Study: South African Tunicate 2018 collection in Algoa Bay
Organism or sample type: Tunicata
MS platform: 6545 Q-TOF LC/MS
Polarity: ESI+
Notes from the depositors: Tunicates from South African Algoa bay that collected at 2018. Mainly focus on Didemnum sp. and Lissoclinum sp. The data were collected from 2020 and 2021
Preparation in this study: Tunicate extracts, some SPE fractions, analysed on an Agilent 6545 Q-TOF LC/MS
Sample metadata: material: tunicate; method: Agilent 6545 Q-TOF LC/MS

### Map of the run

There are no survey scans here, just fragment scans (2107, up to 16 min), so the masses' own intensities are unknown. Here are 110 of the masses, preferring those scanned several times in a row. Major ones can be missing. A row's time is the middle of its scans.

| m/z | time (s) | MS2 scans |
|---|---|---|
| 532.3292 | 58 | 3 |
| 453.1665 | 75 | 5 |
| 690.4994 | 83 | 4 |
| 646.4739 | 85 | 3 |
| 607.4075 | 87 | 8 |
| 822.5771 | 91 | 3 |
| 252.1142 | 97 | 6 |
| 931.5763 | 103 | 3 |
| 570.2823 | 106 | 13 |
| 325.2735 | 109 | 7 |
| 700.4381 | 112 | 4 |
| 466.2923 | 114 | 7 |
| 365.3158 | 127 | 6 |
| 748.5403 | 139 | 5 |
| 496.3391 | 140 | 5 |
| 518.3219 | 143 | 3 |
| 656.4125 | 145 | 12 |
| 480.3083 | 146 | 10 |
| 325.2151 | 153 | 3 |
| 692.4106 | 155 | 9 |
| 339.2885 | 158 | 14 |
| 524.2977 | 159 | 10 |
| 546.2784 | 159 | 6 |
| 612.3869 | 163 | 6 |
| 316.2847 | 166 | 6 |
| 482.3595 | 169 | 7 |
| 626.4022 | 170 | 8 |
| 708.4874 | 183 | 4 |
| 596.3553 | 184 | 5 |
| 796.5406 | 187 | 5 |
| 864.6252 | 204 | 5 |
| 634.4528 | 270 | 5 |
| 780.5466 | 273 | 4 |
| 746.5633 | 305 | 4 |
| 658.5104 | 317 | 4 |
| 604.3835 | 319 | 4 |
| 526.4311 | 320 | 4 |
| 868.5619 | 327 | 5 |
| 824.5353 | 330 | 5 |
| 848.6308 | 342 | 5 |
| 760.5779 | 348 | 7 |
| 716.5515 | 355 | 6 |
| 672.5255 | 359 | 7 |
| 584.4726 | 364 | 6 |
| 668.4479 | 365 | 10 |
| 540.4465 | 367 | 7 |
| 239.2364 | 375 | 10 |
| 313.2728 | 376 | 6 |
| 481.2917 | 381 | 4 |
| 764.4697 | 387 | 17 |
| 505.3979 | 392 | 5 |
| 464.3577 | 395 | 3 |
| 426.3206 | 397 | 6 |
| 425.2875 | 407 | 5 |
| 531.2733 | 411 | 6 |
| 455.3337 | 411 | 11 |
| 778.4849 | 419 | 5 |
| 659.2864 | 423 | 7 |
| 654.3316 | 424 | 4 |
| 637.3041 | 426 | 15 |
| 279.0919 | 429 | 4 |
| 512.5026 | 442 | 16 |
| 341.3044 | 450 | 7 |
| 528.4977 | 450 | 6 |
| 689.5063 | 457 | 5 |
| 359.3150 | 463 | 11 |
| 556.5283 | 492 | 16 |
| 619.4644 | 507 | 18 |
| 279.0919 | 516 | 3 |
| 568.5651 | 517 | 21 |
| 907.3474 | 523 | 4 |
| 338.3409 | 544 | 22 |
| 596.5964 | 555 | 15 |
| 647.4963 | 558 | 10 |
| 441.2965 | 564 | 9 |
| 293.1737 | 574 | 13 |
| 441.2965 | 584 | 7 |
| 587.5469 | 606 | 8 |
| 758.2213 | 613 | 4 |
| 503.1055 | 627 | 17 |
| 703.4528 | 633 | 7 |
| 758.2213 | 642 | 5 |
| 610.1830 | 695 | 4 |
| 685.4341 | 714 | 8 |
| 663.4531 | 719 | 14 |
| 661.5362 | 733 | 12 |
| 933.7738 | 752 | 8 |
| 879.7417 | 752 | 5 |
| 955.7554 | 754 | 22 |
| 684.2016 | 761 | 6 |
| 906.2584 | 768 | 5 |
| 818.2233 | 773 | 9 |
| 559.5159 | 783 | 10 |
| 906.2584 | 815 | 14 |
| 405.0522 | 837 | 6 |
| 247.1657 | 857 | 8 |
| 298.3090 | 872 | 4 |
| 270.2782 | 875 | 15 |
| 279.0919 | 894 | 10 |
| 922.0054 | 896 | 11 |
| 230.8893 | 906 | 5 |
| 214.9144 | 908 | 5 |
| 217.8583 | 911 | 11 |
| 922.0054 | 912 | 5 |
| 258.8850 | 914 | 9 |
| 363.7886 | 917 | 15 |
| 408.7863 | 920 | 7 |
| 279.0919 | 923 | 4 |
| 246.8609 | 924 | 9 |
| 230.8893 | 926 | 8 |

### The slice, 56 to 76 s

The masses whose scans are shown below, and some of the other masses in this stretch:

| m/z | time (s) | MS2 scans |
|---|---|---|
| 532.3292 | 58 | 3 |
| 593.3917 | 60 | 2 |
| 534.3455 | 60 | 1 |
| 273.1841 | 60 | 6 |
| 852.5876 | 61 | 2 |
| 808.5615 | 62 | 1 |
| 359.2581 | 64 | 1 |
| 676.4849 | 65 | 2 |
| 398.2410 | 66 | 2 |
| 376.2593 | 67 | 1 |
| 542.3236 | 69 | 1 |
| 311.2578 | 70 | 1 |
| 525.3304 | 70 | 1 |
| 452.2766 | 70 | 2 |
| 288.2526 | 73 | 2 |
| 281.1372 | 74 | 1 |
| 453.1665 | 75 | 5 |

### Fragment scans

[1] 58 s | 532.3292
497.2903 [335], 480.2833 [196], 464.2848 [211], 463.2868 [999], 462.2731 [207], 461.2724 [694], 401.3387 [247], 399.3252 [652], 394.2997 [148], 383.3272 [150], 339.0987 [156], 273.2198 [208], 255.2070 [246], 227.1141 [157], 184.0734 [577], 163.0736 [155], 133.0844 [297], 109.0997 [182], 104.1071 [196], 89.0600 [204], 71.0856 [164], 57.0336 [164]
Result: Precursor loses H2O + NH3 to 497.2903. Fragments with one fitting formula: 104.1071 C5H14NO+, 89.0600 C4H9O2+, 71.0856 C5H11+, 57.0336 C3H5O+.

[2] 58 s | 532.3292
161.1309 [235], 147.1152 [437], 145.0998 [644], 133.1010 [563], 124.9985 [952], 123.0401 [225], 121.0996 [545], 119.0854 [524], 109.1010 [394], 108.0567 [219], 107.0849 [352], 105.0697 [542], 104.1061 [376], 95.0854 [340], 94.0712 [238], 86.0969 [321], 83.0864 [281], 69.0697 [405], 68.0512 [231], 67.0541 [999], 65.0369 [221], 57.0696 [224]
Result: Best ion formula, uncertain: C27H50NO7S+. This scan alone may not settle the call. (p = 0.78).
Assigned peaks: m/z 133.1010 C10H13+; m/z 119.0854 C9H11+; m/z 109.1010 C8H13+; m/z 108.0567 C7H8O+•; m/z 107.0849 C8H11+; m/z 105.0697 C8H9+; m/z 95.0854 C7H11+; m/z 83.0864 C6H11+; m/z 69.0697 C5H9+; m/z 67.0541 C5H7+; m/z 57.0696 C4H9+

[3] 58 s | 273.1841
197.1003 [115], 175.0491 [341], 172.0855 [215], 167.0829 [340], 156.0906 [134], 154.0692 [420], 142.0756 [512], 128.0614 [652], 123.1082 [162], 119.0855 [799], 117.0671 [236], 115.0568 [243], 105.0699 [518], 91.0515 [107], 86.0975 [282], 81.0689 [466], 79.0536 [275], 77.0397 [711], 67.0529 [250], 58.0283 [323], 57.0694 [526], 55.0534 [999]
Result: Fragments with one fitting formula: 119.0855 C9H11+, 105.0699 C8H9+, 79.0536 C6H7+, 58.0283 C2H4NO+, 57.0694 C4H9+, 55.0534 C4H7+.

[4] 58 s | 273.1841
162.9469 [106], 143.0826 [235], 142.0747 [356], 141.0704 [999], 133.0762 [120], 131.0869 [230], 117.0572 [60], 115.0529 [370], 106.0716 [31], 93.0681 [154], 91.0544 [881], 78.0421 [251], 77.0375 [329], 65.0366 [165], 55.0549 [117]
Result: The ion is C18H25O2+. This scan alone may not settle the call.

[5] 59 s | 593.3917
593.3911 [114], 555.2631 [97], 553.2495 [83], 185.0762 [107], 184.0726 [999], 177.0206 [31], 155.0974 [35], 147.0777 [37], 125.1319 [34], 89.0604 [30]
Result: Best ion formula, uncertain: C29H58N2O8P+.

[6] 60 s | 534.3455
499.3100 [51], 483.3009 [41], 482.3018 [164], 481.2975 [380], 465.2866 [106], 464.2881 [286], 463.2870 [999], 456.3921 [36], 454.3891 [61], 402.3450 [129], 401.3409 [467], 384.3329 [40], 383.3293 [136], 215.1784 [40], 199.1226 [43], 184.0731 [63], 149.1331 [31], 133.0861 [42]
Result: C27H52NO7S+; most likely C27H48O7S as [M+NH4]+. No structure assigned. (p = 0.96). Likely class: Steroids and steroid derivatives.
Assigned peaks: m/z 499.3100 C27H47O6S+ loss of H2O + NH3; m/z 481.2975 C27H45O5S+ loss of 2 H2O + NH3; m/z 465.2866 C23H45O7S+ loss of C4H7N; m/z 463.2870 C27H43O4S+; m/z 454.3891 C27H52NO4+ loss of SO3; m/z 215.1784 C16H23+

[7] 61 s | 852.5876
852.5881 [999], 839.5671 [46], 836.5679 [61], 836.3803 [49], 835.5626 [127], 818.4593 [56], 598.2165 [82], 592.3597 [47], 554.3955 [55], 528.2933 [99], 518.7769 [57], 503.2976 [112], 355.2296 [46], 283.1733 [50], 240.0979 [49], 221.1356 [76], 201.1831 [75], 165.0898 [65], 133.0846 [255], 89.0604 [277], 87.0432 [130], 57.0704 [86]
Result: Precursor loses NH3 to 835.5626. Fragments with one fitting formula: 89.0604 C4H9O2+, 87.0432 C4H7O2+, 57.0704 C4H9+.

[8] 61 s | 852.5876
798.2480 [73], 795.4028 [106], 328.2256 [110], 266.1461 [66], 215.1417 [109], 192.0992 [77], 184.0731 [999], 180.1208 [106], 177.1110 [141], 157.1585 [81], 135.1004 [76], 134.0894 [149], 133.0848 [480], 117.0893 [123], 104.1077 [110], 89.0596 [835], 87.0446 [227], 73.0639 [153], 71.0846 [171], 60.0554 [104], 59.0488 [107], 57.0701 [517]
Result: Fragments with one fitting formula: 104.1077 C5H14NO+, 89.0596 C4H9O2+, 87.0446 C4H7O2+, 71.0846 C5H11+, 59.0488 C3H7O+, 57.0701 C4H9+.

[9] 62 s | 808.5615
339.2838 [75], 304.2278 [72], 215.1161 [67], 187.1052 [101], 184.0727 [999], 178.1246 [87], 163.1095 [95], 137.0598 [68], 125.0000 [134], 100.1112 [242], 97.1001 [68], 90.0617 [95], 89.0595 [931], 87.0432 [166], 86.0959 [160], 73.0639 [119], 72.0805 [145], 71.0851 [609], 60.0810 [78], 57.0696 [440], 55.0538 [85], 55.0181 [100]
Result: Fragments with one fitting formula: 100.1112 C6H14N+, 89.0595 C4H9O2+, 87.0432 C4H7O2+, 86.0959 C5H12N+, 72.0805 C4H10N+, 71.0851 C5H11+, 60.0810 C3H10N+, 57.0696 C4H9+, 55.0538 C4H7+, 55.0181 C3H3O+.

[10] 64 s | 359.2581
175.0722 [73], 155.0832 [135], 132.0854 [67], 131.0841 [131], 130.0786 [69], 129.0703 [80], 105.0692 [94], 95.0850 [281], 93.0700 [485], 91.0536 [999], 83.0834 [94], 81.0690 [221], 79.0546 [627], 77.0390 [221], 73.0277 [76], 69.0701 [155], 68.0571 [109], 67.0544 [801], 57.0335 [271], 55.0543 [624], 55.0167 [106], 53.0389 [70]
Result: The ion is C23H35O3+. (p = 0.99).
Assigned peaks: m/z 129.0703 C10H9+; m/z 105.0692 C8H9+; m/z 95.0850 C7H11+; m/z 93.0700 C7H9+; m/z 91.0536 C7H7+; m/z 81.0690 C6H9+; m/z 79.0546 C6H7+; m/z 77.0390 C6H5+; m/z 73.0277 C3H5O2+; m/z 69.0701 C5H9+; m/z 67.0544 C5H7+; m/z 57.0335 C3H5O+; m/z 55.0543 C4H7+; m/z 53.0389 C4H5+

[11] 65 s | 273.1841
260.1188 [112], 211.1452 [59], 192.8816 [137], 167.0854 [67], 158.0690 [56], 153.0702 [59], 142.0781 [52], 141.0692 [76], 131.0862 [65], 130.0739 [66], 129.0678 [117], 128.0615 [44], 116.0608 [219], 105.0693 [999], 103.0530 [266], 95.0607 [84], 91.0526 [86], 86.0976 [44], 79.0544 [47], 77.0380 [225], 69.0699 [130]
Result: Best ion formula, uncertain: C18H25O2+. (p = 0.58).
Assigned peaks: m/z 141.0692 C11H9+; m/z 131.0862 C10H11+; m/z 105.0693 C8H9+; m/z 79.0544 C6H7+; m/z 77.0380 C6H5+; m/z 69.0699 C5H9+

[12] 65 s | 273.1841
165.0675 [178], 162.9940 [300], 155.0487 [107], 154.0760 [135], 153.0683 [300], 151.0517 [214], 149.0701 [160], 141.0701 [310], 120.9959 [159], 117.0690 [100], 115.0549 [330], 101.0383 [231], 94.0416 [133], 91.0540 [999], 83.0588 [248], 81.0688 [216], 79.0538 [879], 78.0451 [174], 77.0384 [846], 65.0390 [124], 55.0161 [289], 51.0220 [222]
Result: The ion is C18H25O2+. (p = 0.92).
Assigned peaks: m/z 141.0701 C11H9+; m/z 117.0690 C9H9+; m/z 115.0549 C9H7+; m/z 101.0383 C8H5+; m/z 94.0416 C6H6O+•; m/z 91.0540 C7H7+; m/z 81.0688 C6H9+; m/z 79.0538 C6H7+; m/z 77.0384 C6H5+; m/z 65.0390 C5H5+; m/z 51.0220 C4H3+

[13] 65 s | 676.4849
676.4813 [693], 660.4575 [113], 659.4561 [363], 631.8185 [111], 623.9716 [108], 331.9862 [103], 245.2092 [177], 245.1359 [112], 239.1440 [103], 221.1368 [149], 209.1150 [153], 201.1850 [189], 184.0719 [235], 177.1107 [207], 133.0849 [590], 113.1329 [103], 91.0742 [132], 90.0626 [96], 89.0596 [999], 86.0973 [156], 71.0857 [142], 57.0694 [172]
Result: Best ion formula, uncertain: C32H70NO13+. (p = 0.63). Likely class: Organooxygen compounds.
Assigned peaks: m/z 676.4813 C32H70NO13+ precursor; m/z 659.4561 C32H67O13+ loss of NH3; m/z 239.1440 C17H19O+; m/z 201.1850 C12H25O2+; m/z 133.0849 C6H13O3+; m/z 113.1329 C8H17+; m/z 89.0596 C4H9O2+; m/z 71.0857 C5H11+; m/z 57.0694 C4H9+
Ranked candidates for C32H66O13 [M+NH4]+: CCCCCCCCOCCOCCOCCOCCOCCOCCOCCOCCOCCOCCOCCOCCO (0.13); other (0.87)

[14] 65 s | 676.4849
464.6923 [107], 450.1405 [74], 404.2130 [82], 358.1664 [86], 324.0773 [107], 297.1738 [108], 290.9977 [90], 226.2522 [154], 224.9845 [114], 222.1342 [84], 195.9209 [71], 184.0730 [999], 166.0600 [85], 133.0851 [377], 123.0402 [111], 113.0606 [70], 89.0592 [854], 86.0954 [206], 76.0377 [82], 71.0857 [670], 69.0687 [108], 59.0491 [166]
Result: Fragments with one fitting formula: 89.0592 C4H9O2+, 71.0857 C5H11+, 59.0491 C3H7O+.

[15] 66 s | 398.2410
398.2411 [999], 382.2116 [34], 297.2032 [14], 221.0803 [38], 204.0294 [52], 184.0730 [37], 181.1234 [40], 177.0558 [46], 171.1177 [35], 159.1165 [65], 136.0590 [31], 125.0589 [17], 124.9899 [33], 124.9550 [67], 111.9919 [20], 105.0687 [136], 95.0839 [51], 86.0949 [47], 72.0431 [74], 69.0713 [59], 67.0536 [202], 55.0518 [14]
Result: The ion is C21H33N3NaO3+. Another ion of the same compound would help confirm this.

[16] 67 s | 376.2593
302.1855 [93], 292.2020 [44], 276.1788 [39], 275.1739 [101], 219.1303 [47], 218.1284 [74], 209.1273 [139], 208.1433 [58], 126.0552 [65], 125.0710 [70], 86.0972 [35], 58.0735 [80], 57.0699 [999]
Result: Likely CC(C)(C)C(=O)Nc1cc(NC(=O)C(C)(C)C)cc(NC(=O)C(C)(C)C)c1 (C21H33N3O3, [M+H]+). (p = 0.72). Likely class: Benzene and substituted derivatives.
Assigned peaks: m/z 302.1855 C17H24N3O2+ loss of C4H10O; m/z 292.2020 C16H26N3O2+ (piece *Nc1cc(NC(=O)C(C)(C)C)cc(NC(=O)C(C)(C)C)c1); m/z 275.1739 C16H23N2O2+ (piece *c1cc(NC(=O)C(C)(C)C)cc(NC(=O)C(C)(C)C)c1); m/z 218.1284 C12H16N3O+; m/z 209.1273 C11H17N2O2+; m/z 208.1433 C11H18N3O+; m/z 126.0552 C6H8NO2+; m/z 125.0710 C6H9N2O+; m/z 57.0699 C4H9+ (piece *C(C)(C)C)
Ranked candidates for C21H33N3O3 [M+H]+: CC(C)(C)C(=O)Nc1cc(NC(=O)C(C)(C)C)cc(NC(=O)C(C)(C)C)c1 (0.72); other (0.28)

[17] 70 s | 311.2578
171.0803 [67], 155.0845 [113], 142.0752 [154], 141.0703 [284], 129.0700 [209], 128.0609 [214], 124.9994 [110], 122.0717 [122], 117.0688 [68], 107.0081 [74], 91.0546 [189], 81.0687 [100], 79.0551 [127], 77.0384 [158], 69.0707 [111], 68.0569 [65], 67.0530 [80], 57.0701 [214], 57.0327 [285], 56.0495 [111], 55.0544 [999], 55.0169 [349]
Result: The ion is C19H35O3+. (p = 0.92).
Assigned peaks: m/z 129.0700 C10H9+; m/z 122.0717 C8H10O+•; m/z 117.0688 C9H9+; m/z 91.0546 C7H7+; m/z 79.0551 C6H7+; m/z 77.0384 C6H5+; m/z 69.0707 C5H9+; m/z 57.0701 C4H9+; m/z 57.0327 C3H5O+; m/z 55.0544 C4H7+; m/z 55.0169 C3H3O+

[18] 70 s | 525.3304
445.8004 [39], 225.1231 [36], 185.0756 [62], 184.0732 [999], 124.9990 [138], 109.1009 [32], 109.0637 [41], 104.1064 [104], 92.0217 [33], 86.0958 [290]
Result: Probably PC 16:1, C24H46NO8P, as [M+NH4]+. (p = 0.76).
Assigned peaks: m/z 104.1064 C5H14NO+; m/z 86.0958 C5H12N+

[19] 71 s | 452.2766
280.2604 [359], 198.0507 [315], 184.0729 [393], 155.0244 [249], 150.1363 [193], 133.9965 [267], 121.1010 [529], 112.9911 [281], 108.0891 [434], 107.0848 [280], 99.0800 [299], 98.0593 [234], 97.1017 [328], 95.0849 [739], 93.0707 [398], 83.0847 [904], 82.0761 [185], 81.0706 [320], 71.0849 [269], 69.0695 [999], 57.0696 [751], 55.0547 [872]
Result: C21H43NO7P+; most likely C21H42NO7P as [M+H]+. No structure assigned. (p = 0.90). Likely class: Glycerophospholipids. This scan alone may not settle the call.
Assigned peaks: m/z 121.1010 C9H13+; m/z 107.0848 C8H11+; m/z 99.0800 C6H11O+; m/z 98.0593 C5H8NO+; m/z 97.1017 C7H13+; m/z 95.0849 C7H11+; m/z 93.0707 C7H9+; m/z 83.0847 C6H11+; m/z 81.0706 C6H9+; m/z 71.0849 C5H11+; m/z 69.0695 C5H9+; m/z 57.0696 C4H9+; m/z 55.0547 C4H7+

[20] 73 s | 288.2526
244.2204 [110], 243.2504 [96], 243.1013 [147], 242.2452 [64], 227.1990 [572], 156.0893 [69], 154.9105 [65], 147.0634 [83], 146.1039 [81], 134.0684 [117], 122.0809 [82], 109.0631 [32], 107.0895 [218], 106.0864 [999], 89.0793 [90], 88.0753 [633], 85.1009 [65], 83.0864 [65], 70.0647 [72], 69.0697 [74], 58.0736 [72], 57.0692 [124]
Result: Tentatively Lauryl diethanolamide, CCCCCCCCCCCC(=O)N(CCO)CCO or a related isomer (C16H33NO3, [M+H]+). This scan alone may not settle the call. (p = 0.57).
Assigned peaks: m/z 122.0809 C4H12NO3+; m/z 106.0864 C4H12NO2+; m/z 88.0753 C4H10NO+; m/z 85.1009 C6H13+; m/z 83.0864 C6H11+; m/z 70.0647 C4H8N+; m/z 69.0697 C5H9+; m/z 57.0692 C4H9+
Ranked candidates for C16H33NO3 [M+H]+: Lauryl diethanolamide, CCCCCCCCCCCC(=O)N(CCO)CCO (0.39); other (0.61)

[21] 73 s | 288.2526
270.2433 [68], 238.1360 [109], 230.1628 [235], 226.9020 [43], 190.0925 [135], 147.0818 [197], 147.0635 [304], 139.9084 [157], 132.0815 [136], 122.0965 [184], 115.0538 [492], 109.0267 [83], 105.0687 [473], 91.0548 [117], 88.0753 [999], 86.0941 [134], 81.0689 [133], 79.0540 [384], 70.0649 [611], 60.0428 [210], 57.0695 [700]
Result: C16H34NO3+; most likely C16H33NO3 as [M+H]+. No structure assigned. (p = 0.87).
Assigned peaks: m/z 270.2433 C16H32NO2+ loss of H2O; m/z 122.0965 C8H12N+; m/z 91.0548 C7H7+; m/z 88.0753 C4H10NO+; m/z 81.0689 C6H9+; m/z 79.0540 C6H7+; m/z 70.0649 C4H8N+; m/z 57.0695 C4H9+
Ranked candidates for C16H33NO3 [M+H]+: Lauryl diethanolamide, CCCCCCCCCCCC(=O)N(CCO)CCO (0.34); other (0.66)

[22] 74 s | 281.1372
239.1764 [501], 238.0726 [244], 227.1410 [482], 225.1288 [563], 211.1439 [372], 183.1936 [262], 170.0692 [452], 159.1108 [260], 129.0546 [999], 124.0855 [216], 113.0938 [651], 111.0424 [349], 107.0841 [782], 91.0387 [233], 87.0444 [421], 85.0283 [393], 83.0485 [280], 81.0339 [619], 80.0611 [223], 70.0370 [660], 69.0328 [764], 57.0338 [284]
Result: Best ion formula, uncertain: C15H21O5+. This scan alone may not settle the call. Much of the strong signal is not assigned to this ion.

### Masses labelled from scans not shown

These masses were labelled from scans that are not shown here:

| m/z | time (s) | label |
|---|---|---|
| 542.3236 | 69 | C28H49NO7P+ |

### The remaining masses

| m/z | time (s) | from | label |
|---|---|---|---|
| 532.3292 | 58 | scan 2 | tentatively C27H50NO7S+ |
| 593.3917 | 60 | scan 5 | tentatively C29H58N2O8P+ |
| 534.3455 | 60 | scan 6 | probably C27H48O7S [M+NH4]+ |
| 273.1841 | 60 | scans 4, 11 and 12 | probably C18H25O2+ |
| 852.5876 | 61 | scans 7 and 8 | unknown |
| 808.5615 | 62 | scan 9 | unknown |
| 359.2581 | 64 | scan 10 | C23H35O3+ |
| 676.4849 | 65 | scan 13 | tentatively C32H70NO13+ |
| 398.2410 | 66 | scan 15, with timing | probably [M+Na]+ of the molecule that gives 376.2593 (C21H33N3O3), usually a lab contaminant |
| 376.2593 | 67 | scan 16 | likely CC(C)(C)C(=O)Nc1cc(NC(=O)C(C)(C)C)cc(NC(=O)C(C)(C)C)c1, C21H33N3O3 [M+H]+, usually a lab contaminant |
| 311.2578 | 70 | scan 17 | C19H35O3+ |
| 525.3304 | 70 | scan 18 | likely PC 16:1, C24H46NO8P [M+NH4]+ |
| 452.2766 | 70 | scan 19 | probably C21H42NO7P [M+H]+ |
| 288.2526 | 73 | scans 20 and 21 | tentatively Lauryl diethanolamide or an isomer, C16H33NO3 [M+H]+, usually a lab contaminant |
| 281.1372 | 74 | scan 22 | tentatively C15H21O5+ (the spectrum may be mixed) |
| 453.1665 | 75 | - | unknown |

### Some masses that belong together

- At 67 s, 2 masses probably come from one molecule, likely CC(C)(C)C(=O)Nc1cc(NC(=O)C(C)(C)C)cc(NC(=O)C(C)(C)C)c1 (C21H33N3O3), usually a lab contaminant: 376.2593 [M+H]+ and 398.2410 [M+Na]+.